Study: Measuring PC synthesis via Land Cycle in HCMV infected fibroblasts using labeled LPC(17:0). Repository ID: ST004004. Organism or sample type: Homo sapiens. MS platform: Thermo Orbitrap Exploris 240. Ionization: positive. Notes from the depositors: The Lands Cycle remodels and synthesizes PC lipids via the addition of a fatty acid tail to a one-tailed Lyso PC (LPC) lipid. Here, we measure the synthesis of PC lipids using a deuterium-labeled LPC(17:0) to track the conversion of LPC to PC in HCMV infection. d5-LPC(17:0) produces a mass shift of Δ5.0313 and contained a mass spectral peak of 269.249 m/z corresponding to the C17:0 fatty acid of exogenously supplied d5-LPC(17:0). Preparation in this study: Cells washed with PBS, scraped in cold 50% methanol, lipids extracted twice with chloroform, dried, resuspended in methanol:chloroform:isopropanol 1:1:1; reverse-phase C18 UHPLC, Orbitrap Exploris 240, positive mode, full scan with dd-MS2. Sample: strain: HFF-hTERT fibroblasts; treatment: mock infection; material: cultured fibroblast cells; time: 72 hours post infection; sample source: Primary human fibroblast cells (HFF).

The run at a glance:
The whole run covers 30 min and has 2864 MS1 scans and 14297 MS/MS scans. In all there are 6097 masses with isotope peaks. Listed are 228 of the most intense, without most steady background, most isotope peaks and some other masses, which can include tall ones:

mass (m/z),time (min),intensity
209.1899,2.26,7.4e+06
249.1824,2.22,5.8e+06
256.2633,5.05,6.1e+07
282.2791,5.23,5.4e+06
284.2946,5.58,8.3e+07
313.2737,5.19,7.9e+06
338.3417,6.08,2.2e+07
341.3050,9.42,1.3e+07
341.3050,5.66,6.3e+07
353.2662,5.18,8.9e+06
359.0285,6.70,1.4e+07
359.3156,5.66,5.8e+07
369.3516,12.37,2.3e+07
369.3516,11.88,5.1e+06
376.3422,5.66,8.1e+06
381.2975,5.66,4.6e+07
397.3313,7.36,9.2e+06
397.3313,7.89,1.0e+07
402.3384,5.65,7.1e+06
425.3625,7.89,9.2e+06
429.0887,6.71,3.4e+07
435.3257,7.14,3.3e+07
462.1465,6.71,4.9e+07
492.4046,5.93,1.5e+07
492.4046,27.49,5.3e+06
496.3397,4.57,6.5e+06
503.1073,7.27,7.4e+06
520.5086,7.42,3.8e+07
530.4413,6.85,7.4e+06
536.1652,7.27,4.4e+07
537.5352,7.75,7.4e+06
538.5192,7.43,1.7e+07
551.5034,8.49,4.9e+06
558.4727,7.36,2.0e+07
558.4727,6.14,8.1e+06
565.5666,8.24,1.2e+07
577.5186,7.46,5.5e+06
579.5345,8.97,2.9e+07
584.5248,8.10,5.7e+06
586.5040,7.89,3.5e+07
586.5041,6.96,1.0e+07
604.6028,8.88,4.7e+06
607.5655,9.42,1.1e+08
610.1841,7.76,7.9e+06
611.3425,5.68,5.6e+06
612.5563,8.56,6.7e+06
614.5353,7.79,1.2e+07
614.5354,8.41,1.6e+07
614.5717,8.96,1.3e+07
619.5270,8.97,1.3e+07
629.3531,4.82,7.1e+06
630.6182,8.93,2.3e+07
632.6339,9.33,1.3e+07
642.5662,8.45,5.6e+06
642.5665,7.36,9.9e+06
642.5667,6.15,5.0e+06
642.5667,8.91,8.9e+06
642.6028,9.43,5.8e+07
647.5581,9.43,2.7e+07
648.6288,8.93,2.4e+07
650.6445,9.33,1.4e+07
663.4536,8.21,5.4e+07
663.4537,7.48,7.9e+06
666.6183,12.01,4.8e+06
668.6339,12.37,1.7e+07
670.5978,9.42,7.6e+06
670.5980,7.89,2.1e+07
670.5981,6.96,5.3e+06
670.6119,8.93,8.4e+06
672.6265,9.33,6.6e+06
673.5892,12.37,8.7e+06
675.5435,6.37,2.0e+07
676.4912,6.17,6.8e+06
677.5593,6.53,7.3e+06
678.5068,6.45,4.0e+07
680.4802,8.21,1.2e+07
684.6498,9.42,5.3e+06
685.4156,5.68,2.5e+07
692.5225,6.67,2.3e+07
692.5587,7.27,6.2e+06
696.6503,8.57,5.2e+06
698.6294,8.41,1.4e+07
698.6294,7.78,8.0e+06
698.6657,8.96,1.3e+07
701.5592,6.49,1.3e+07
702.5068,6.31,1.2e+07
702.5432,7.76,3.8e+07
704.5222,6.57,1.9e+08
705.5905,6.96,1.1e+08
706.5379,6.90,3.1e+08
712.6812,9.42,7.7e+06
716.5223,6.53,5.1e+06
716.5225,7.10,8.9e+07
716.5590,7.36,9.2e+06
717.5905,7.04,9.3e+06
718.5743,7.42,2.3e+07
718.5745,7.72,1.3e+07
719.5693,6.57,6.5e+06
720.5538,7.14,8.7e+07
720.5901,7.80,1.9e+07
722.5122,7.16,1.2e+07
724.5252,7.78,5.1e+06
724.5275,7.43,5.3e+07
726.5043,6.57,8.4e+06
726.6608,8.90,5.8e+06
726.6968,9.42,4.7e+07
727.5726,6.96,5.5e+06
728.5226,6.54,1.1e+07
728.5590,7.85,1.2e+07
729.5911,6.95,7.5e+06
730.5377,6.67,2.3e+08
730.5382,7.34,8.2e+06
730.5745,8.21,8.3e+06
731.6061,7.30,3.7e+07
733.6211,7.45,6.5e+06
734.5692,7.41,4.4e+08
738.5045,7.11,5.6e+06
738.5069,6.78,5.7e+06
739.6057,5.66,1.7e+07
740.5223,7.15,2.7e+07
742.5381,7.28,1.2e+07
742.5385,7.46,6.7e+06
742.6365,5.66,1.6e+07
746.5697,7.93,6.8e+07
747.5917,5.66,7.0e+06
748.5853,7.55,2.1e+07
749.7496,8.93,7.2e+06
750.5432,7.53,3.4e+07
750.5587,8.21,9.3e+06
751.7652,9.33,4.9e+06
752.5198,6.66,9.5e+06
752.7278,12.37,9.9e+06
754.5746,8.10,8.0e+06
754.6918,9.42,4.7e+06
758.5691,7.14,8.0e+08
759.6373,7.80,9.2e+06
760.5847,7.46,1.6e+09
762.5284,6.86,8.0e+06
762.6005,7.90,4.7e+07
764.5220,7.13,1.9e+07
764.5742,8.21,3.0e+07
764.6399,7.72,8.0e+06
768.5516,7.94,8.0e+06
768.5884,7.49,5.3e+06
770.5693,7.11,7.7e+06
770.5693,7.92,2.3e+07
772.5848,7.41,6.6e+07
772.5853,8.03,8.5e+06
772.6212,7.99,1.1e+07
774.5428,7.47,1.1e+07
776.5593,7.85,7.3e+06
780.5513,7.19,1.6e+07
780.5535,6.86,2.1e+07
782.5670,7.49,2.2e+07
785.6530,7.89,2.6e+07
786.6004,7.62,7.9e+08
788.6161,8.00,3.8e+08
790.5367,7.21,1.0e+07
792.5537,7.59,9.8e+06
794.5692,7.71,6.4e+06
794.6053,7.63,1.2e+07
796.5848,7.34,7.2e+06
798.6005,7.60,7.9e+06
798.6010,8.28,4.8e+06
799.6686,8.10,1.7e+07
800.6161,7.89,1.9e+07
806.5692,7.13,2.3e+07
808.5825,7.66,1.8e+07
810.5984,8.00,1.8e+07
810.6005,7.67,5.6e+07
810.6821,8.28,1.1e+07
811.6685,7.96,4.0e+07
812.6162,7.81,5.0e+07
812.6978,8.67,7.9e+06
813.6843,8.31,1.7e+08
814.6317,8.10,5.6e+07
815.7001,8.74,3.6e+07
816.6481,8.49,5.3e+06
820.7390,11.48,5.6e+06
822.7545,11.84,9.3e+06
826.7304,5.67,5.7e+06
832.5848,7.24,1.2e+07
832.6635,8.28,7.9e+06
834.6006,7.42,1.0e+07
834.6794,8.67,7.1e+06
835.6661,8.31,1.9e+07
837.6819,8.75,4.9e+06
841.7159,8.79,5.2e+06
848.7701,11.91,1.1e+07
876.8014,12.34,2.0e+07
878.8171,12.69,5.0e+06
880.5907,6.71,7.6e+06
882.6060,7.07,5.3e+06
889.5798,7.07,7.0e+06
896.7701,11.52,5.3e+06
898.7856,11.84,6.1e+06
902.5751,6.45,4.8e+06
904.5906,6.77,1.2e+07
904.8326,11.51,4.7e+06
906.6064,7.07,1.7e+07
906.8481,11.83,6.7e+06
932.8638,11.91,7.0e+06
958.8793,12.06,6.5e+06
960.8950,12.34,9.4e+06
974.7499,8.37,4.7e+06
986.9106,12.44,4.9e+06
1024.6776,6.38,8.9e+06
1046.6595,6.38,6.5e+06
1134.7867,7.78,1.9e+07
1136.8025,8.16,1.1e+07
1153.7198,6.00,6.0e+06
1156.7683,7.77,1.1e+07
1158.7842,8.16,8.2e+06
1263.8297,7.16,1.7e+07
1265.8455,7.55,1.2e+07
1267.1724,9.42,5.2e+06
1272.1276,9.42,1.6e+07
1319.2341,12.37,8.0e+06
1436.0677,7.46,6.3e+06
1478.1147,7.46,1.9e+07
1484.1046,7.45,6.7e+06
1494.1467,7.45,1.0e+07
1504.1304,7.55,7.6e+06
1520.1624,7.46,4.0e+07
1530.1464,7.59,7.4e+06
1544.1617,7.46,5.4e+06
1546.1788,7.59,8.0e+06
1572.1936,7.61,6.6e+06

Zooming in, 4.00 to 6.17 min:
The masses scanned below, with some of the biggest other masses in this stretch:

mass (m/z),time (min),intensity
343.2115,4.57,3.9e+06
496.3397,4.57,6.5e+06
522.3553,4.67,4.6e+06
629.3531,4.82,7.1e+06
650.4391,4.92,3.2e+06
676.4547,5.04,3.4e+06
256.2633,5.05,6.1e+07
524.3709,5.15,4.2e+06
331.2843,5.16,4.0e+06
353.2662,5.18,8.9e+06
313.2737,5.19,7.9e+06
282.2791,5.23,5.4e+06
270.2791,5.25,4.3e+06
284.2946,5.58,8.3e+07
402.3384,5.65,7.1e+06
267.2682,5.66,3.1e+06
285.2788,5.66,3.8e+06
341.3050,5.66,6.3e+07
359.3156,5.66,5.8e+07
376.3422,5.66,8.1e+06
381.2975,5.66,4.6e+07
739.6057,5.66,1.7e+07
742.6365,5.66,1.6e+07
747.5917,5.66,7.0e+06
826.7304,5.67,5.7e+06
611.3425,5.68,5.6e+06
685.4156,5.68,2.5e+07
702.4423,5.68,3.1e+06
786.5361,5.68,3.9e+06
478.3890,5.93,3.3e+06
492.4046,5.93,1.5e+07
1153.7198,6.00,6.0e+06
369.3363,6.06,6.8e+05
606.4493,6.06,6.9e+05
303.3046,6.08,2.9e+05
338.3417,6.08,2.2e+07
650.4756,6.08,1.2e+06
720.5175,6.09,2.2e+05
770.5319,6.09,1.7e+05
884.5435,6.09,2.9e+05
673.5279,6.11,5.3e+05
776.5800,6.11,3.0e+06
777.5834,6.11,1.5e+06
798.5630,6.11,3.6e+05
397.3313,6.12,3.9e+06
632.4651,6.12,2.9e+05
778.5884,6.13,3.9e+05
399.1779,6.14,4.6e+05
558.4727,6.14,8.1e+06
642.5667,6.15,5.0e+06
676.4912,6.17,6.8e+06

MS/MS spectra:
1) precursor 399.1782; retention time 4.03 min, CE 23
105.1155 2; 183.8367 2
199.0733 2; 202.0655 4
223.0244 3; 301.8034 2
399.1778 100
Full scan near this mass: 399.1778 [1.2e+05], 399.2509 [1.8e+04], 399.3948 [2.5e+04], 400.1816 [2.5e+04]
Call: Tentative composition C21H28NaO6+. This scan alone may not settle the call.

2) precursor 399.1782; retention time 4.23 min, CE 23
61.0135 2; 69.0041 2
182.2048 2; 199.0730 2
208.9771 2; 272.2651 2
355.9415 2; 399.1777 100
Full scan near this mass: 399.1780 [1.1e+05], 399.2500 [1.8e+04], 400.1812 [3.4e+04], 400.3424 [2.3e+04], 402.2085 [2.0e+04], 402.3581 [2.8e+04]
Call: Tentative composition C21H28NaO6+. This scan alone may not settle the call.

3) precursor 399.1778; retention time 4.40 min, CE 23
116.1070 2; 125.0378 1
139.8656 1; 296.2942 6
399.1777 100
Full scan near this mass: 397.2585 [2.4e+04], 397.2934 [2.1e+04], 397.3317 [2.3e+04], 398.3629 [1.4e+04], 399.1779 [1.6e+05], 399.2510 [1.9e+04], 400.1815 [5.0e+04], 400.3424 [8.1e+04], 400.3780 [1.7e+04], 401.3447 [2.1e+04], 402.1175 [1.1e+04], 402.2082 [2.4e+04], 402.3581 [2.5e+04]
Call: Tentative composition C21H28NaO6+. This scan alone may not settle the call.

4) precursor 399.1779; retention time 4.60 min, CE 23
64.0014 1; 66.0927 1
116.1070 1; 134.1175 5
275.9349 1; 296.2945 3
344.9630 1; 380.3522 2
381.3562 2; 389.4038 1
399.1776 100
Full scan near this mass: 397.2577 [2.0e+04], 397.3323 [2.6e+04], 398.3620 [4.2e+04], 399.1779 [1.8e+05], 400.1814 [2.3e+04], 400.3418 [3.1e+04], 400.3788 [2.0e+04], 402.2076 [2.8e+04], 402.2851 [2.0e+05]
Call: Tentative composition C21H28NaO6+. Another ion of the same compound would help confirm this.

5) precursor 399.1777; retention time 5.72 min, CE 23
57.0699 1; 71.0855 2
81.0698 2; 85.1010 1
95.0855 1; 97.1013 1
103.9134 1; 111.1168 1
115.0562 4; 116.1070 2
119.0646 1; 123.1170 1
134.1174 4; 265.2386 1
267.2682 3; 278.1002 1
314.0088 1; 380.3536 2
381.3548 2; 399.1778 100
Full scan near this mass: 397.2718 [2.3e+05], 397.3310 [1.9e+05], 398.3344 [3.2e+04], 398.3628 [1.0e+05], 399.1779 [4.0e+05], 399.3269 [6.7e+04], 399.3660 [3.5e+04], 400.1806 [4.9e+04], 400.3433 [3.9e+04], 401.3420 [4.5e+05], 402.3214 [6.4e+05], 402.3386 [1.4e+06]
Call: Unknown.

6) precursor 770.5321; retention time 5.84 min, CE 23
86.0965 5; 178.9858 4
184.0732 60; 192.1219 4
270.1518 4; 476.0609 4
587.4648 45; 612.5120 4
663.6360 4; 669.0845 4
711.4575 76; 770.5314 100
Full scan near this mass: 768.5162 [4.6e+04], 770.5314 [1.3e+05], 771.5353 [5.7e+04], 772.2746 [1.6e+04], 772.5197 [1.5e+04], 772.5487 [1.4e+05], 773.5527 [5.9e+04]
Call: Probably PS O-34:1, C40H78NO9P, as [M+Na]+. Another ion of the same compound would help confirm this.
Annotated peaks: 86.0965: C5H12N+; 587.4648: C35H64NaO5+ (C5H14NO4P lost); 612.5120: C36H71NO4P+ (C4H7NaO5 lost); 711.4575: C37H69NaO9P+ (C3H9N lost); 770.5314: precursor

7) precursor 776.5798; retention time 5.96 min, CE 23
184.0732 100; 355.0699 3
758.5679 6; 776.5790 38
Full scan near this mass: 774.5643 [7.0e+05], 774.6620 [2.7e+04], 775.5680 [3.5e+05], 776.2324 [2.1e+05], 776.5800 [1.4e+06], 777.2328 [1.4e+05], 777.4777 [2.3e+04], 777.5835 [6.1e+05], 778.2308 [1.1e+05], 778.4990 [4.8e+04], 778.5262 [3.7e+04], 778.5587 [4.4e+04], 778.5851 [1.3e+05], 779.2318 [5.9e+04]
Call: Probably PC 34:1;O, C42H82NO9P, as [M+H]+.
Annotated peaks: 184.0732: C5H15NO4P+; 758.5679: C42H81NO8P+ (H2O lost); 776.5790: precursor

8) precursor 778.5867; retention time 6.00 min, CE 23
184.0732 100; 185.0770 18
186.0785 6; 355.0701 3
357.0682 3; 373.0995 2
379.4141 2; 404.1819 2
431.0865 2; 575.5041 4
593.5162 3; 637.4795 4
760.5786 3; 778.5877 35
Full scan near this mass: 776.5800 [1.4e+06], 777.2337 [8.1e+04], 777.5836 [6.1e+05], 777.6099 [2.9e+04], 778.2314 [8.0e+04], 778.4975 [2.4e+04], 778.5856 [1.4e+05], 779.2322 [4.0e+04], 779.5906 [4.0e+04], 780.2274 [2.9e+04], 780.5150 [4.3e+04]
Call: Tentatively the lipid PC 34:1;O (C42H82NO9P, [M+H]+). What was isolated is the M+2 isotope of that ion.

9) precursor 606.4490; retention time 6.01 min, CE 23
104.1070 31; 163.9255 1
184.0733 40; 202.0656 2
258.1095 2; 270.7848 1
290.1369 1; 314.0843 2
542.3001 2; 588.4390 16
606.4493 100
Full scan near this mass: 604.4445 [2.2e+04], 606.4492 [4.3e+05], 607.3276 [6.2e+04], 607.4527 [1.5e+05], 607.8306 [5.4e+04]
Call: lysophosphatidylcholine; LPC 24:1; C32H64NO7P; [M+H]+.
Annotated peaks: 104.1070: C5H14NO+; 184.0733: C5H15NO4P+; 258.1095: C8H21NO6P+; 588.4390: C32H63NO6P+ (H2O lost); 606.4493: precursor

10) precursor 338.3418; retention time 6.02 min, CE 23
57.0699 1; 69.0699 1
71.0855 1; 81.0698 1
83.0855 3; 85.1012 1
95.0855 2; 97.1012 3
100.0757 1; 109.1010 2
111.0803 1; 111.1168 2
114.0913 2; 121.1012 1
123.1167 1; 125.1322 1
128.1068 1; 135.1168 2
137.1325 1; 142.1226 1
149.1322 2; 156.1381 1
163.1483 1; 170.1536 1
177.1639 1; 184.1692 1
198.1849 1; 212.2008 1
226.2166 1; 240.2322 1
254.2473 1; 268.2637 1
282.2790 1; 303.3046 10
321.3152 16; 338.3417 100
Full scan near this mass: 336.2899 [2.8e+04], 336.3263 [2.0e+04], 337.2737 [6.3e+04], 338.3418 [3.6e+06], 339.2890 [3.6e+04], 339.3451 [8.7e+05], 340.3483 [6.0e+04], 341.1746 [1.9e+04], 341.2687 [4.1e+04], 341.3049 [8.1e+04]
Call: The ion is C22H44NO+. Likely class: Fatty Acyls.
Annotated peaks: 57.0699: C4H9+; 69.0699: C5H9+; 71.0855: C5H11+; 81.0698: C6H9+; 83.0855: C6H11+; 85.1012: C6H13+; 95.0855: C7H11+; 97.1012: C7H13+; 100.0757: C5H10NO+; 109.1010: C8H13+; 111.0803: C7H11O+; 111.1168: C8H15+; 114.0913: C6H12NO+; 121.1012: C9H13+; 123.1167: C9H15+; 125.1322: C9H17+; 128.1068: C7H14NO+; 135.1168: C10H15+; 137.1325: C10H17+; 142.1226: C8H16NO+ (C14H28 lost); 149.1322: C11H17+; 156.1381: C9H18NO+ (C13H26 lost); 163.1483: C12H19+; 170.1536: C10H20NO+ (C12H24 lost); 177.1639: C13H21+; 184.1692: C11H22NO+ (C11H22 lost); 198.1849: C12H24NO+ (C10H20 lost); 212.2008: C13H26NO+ (C9H18 lost); 226.2166: C14H28NO+ (C8H16 lost); 240.2322: C15H30NO+ (C7H14 lost); 254.2473: C16H32NO+ (C6H12 lost); 268.2637: C17H34NO+ (C5H10 lost); 282.2790: C18H36NO+ (C4H8 lost); 303.3046: C22H39+ (H2O + NH3 lost); 321.3152: C22H41O+ (NH3 lost); 338.3417: precursor

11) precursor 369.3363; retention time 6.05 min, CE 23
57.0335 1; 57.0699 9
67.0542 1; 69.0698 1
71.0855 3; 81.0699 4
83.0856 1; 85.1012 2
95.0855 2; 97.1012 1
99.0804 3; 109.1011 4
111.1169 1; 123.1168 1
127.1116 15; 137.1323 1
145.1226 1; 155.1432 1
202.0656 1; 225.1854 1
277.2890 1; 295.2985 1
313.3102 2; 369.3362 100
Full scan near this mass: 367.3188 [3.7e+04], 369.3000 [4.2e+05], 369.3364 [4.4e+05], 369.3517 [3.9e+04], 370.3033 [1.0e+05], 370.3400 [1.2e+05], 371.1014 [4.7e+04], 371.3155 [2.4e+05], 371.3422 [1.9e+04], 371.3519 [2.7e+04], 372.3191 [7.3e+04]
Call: The ion is C23H45O3+.
Annotated peaks: 57.0699: C4H9+; 67.0542: C5H7+; 69.0698: C5H9+; 71.0855: C5H11+; 81.0699: C6H9+; 83.0856: C6H11+; 85.1012: C6H13+; 95.0855: C7H11+; 97.1012: C7H13+; 99.0804: C6H11O+; 109.1011: C8H13+; 111.1169: C8H15+; 123.1168: C9H15+; 127.1116: C8H15O+; 137.1323: C10H17+; 145.1226: C8H17O2+; 225.1854: C14H25O2+ (C9H20O lost); 295.2985: C20H39O+ (C3H6O2 lost); 313.3102: C20H41O2+ (C3H4O lost); 369.3362: precursor

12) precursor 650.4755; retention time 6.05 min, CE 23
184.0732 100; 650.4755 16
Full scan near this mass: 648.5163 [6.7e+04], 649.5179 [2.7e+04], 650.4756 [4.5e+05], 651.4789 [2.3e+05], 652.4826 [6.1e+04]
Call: Likely formula C34H68NO8P ([M+H]+, ion C34H69NO8P+). Likely class: Glycerophospholipids. This scan alone may not settle the call.
Annotated peaks: 184.0732: C5H15NO4P+; 650.4755: precursor

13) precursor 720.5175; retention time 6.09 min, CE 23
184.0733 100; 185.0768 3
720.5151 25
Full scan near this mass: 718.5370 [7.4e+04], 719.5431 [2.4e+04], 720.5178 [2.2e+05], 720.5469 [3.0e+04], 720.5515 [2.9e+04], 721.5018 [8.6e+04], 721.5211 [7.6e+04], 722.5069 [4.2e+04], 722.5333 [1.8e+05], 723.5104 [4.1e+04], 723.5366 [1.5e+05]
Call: Tentatively the lipid PS O-32:1 (C38H74NO9P, [M+H]+).
Annotated peaks: 184.0733: C5H15NO4P+; 720.5151: precursor

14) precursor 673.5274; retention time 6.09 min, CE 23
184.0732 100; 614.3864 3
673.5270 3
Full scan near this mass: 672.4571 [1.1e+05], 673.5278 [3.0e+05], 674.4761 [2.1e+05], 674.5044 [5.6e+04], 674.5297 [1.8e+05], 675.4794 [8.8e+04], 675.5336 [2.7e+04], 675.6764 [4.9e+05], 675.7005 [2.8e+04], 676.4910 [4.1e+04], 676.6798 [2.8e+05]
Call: Likely formula C37H73N2O6P ([M+H]+, ion C37H74N2O6P+). Likely class: Sphingolipids.
Annotated peaks: 184.0732: C5H15NO4P+; 673.5270: precursor

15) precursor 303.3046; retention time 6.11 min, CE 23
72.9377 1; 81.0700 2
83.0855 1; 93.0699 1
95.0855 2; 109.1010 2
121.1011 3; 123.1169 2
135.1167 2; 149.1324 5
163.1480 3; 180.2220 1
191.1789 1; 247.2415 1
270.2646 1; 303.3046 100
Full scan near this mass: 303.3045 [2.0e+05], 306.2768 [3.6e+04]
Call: Elutes with scan 10, which has this ion among its fragments, so it may be a piece formed before the scan. Without that clue: The ion is C22H39+.
Annotated peaks: 81.0700: C6H9+; 83.0855: C6H11+; 93.0699: C7H9+; 95.0855: C7H11+; 109.1010: C8H13+ (C14H26 lost); 121.1011: C9H13+ (C13H26 lost); 123.1169: C9H15+ (C13H24 lost); 135.1167: C10H15+ (C12H24 lost); 149.1324: C11H17+ (C11H22 lost); 163.1480: C12H19+ (C10H20 lost); 191.1789: C14H23+ (C8H16 lost); 247.2415: C18H31+ (C4H8 lost); 303.3046: precursor

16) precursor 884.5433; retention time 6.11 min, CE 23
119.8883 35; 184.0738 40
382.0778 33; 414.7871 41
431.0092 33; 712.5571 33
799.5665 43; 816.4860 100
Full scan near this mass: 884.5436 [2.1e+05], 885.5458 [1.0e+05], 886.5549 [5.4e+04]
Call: Tentative composition C50H79NO10P+. This scan alone may not settle the call.

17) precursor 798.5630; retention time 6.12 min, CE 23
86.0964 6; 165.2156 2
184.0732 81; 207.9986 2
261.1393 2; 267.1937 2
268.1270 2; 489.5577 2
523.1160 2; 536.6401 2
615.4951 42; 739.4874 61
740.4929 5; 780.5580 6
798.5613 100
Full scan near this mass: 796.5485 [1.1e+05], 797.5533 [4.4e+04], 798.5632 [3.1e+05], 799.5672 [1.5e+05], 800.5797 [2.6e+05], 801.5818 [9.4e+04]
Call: Elutes with scan 7, and the two masses fit one molecule, C42H82NO9P, as [M+H]+ there and [M+Na]+ here. The ion is then C42H82NNaO9P+.
Annotated peaks: 86.0964: C5H12N+; 615.4951: C37H68NaO5+ (C5H14NO4P lost); 739.4874: C39H73NaO9P+ (C3H9N lost); 798.5613: precursor

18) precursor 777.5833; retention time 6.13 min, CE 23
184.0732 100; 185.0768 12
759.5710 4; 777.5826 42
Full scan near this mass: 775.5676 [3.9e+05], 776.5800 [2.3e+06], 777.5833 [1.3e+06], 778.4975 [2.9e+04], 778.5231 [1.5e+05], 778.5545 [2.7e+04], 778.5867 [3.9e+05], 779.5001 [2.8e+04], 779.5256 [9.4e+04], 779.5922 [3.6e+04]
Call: Tentatively the lipid PC 34:1;O (C42H82NO9P, [M+H]+). What was isolated is the M+1 isotope of that ion.

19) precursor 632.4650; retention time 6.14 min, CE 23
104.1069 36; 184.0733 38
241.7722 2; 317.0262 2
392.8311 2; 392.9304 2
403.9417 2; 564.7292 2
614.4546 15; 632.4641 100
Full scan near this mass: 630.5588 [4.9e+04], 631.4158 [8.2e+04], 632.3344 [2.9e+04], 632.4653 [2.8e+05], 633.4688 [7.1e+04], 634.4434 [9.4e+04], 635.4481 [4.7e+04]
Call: Probably LPC 26:2, C34H66NO7P, as [M+H]+.
Annotated peaks: 104.1069: C5H14NO+; 184.0733: C5H15NO4P+; 614.4546: C34H65NO6P+ (H2O lost); 632.4641: precursor

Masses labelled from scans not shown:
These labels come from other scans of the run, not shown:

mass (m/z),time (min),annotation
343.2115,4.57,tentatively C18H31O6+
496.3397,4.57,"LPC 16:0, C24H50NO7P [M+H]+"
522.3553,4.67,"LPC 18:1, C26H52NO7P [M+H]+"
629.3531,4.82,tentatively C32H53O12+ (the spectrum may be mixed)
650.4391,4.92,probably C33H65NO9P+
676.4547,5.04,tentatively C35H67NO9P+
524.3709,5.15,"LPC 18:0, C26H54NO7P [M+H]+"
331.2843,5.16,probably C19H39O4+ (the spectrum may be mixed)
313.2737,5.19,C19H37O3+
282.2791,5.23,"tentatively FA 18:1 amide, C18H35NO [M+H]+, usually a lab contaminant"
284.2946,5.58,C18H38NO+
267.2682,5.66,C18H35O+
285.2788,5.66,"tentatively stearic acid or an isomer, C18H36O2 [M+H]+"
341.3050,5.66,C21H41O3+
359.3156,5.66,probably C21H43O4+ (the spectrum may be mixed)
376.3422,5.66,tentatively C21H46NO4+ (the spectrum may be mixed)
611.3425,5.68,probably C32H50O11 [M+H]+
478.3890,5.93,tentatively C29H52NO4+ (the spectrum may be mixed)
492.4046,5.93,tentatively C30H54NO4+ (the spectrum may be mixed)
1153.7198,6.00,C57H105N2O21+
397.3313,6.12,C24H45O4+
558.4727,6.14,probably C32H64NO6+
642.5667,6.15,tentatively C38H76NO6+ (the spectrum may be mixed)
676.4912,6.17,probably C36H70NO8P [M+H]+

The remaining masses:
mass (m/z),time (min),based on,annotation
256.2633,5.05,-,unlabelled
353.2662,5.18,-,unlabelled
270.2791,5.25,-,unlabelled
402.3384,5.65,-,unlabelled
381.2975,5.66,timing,probably [M+Na]+ of the molecule that gives 359.3156 (C21H42O4)
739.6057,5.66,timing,probably [2M+Na]+ of the molecule that gives 359.3156 (C21H42O4)
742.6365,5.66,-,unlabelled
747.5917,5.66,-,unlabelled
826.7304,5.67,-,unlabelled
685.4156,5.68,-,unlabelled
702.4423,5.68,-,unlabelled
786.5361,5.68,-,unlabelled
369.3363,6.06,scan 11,C23H45O3+
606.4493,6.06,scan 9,"LPC 24:1, C32H64NO7P [M+H]+"
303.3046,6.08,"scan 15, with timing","C22H39+, probably an in-source fragment of the molecule that gives 338.3417 (C22H44NO+)"
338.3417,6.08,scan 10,C22H44NO+
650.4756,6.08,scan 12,probably C34H68NO8P [M+H]+
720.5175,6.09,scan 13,"tentatively PS O-32:1, C38H74NO9P [M+H]+"
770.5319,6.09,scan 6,"likely PS O-34:1, C40H78NO9P [M+Na]+"
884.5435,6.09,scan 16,tentatively C50H79NO10P+
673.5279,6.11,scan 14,probably C37H73N2O6P [M+H]+
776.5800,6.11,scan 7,"likely PC 34:1;O, C42H82NO9P [M+H]+"
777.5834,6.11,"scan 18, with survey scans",probably an isotope peak of 776.5800
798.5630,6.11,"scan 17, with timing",probably [M+Na]+ of the molecule that gives 776.5800 (likely PC 34:1;O)
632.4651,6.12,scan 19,"likely LPC 26:2, C34H66NO7P [M+H]+"
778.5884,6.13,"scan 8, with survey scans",probably an isotope peak of 776.5800
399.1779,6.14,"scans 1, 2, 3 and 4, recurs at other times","tentatively C21H28NaO6+ (perhaps background, or a peak's tail)"

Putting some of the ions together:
- At 5.66 min, 3 masses probably come from one molecule, C21H42O4: 359.3156 [M+H]+, 381.2975 [M+Na]+ and 739.6057 [2M+Na]+.
- At 6.11 min, 2 masses probably come from one molecule, likely PC 34:1;O (C42H82NO9P): 776.5800 [M+H]+ and 798.5630 [M+Na]+.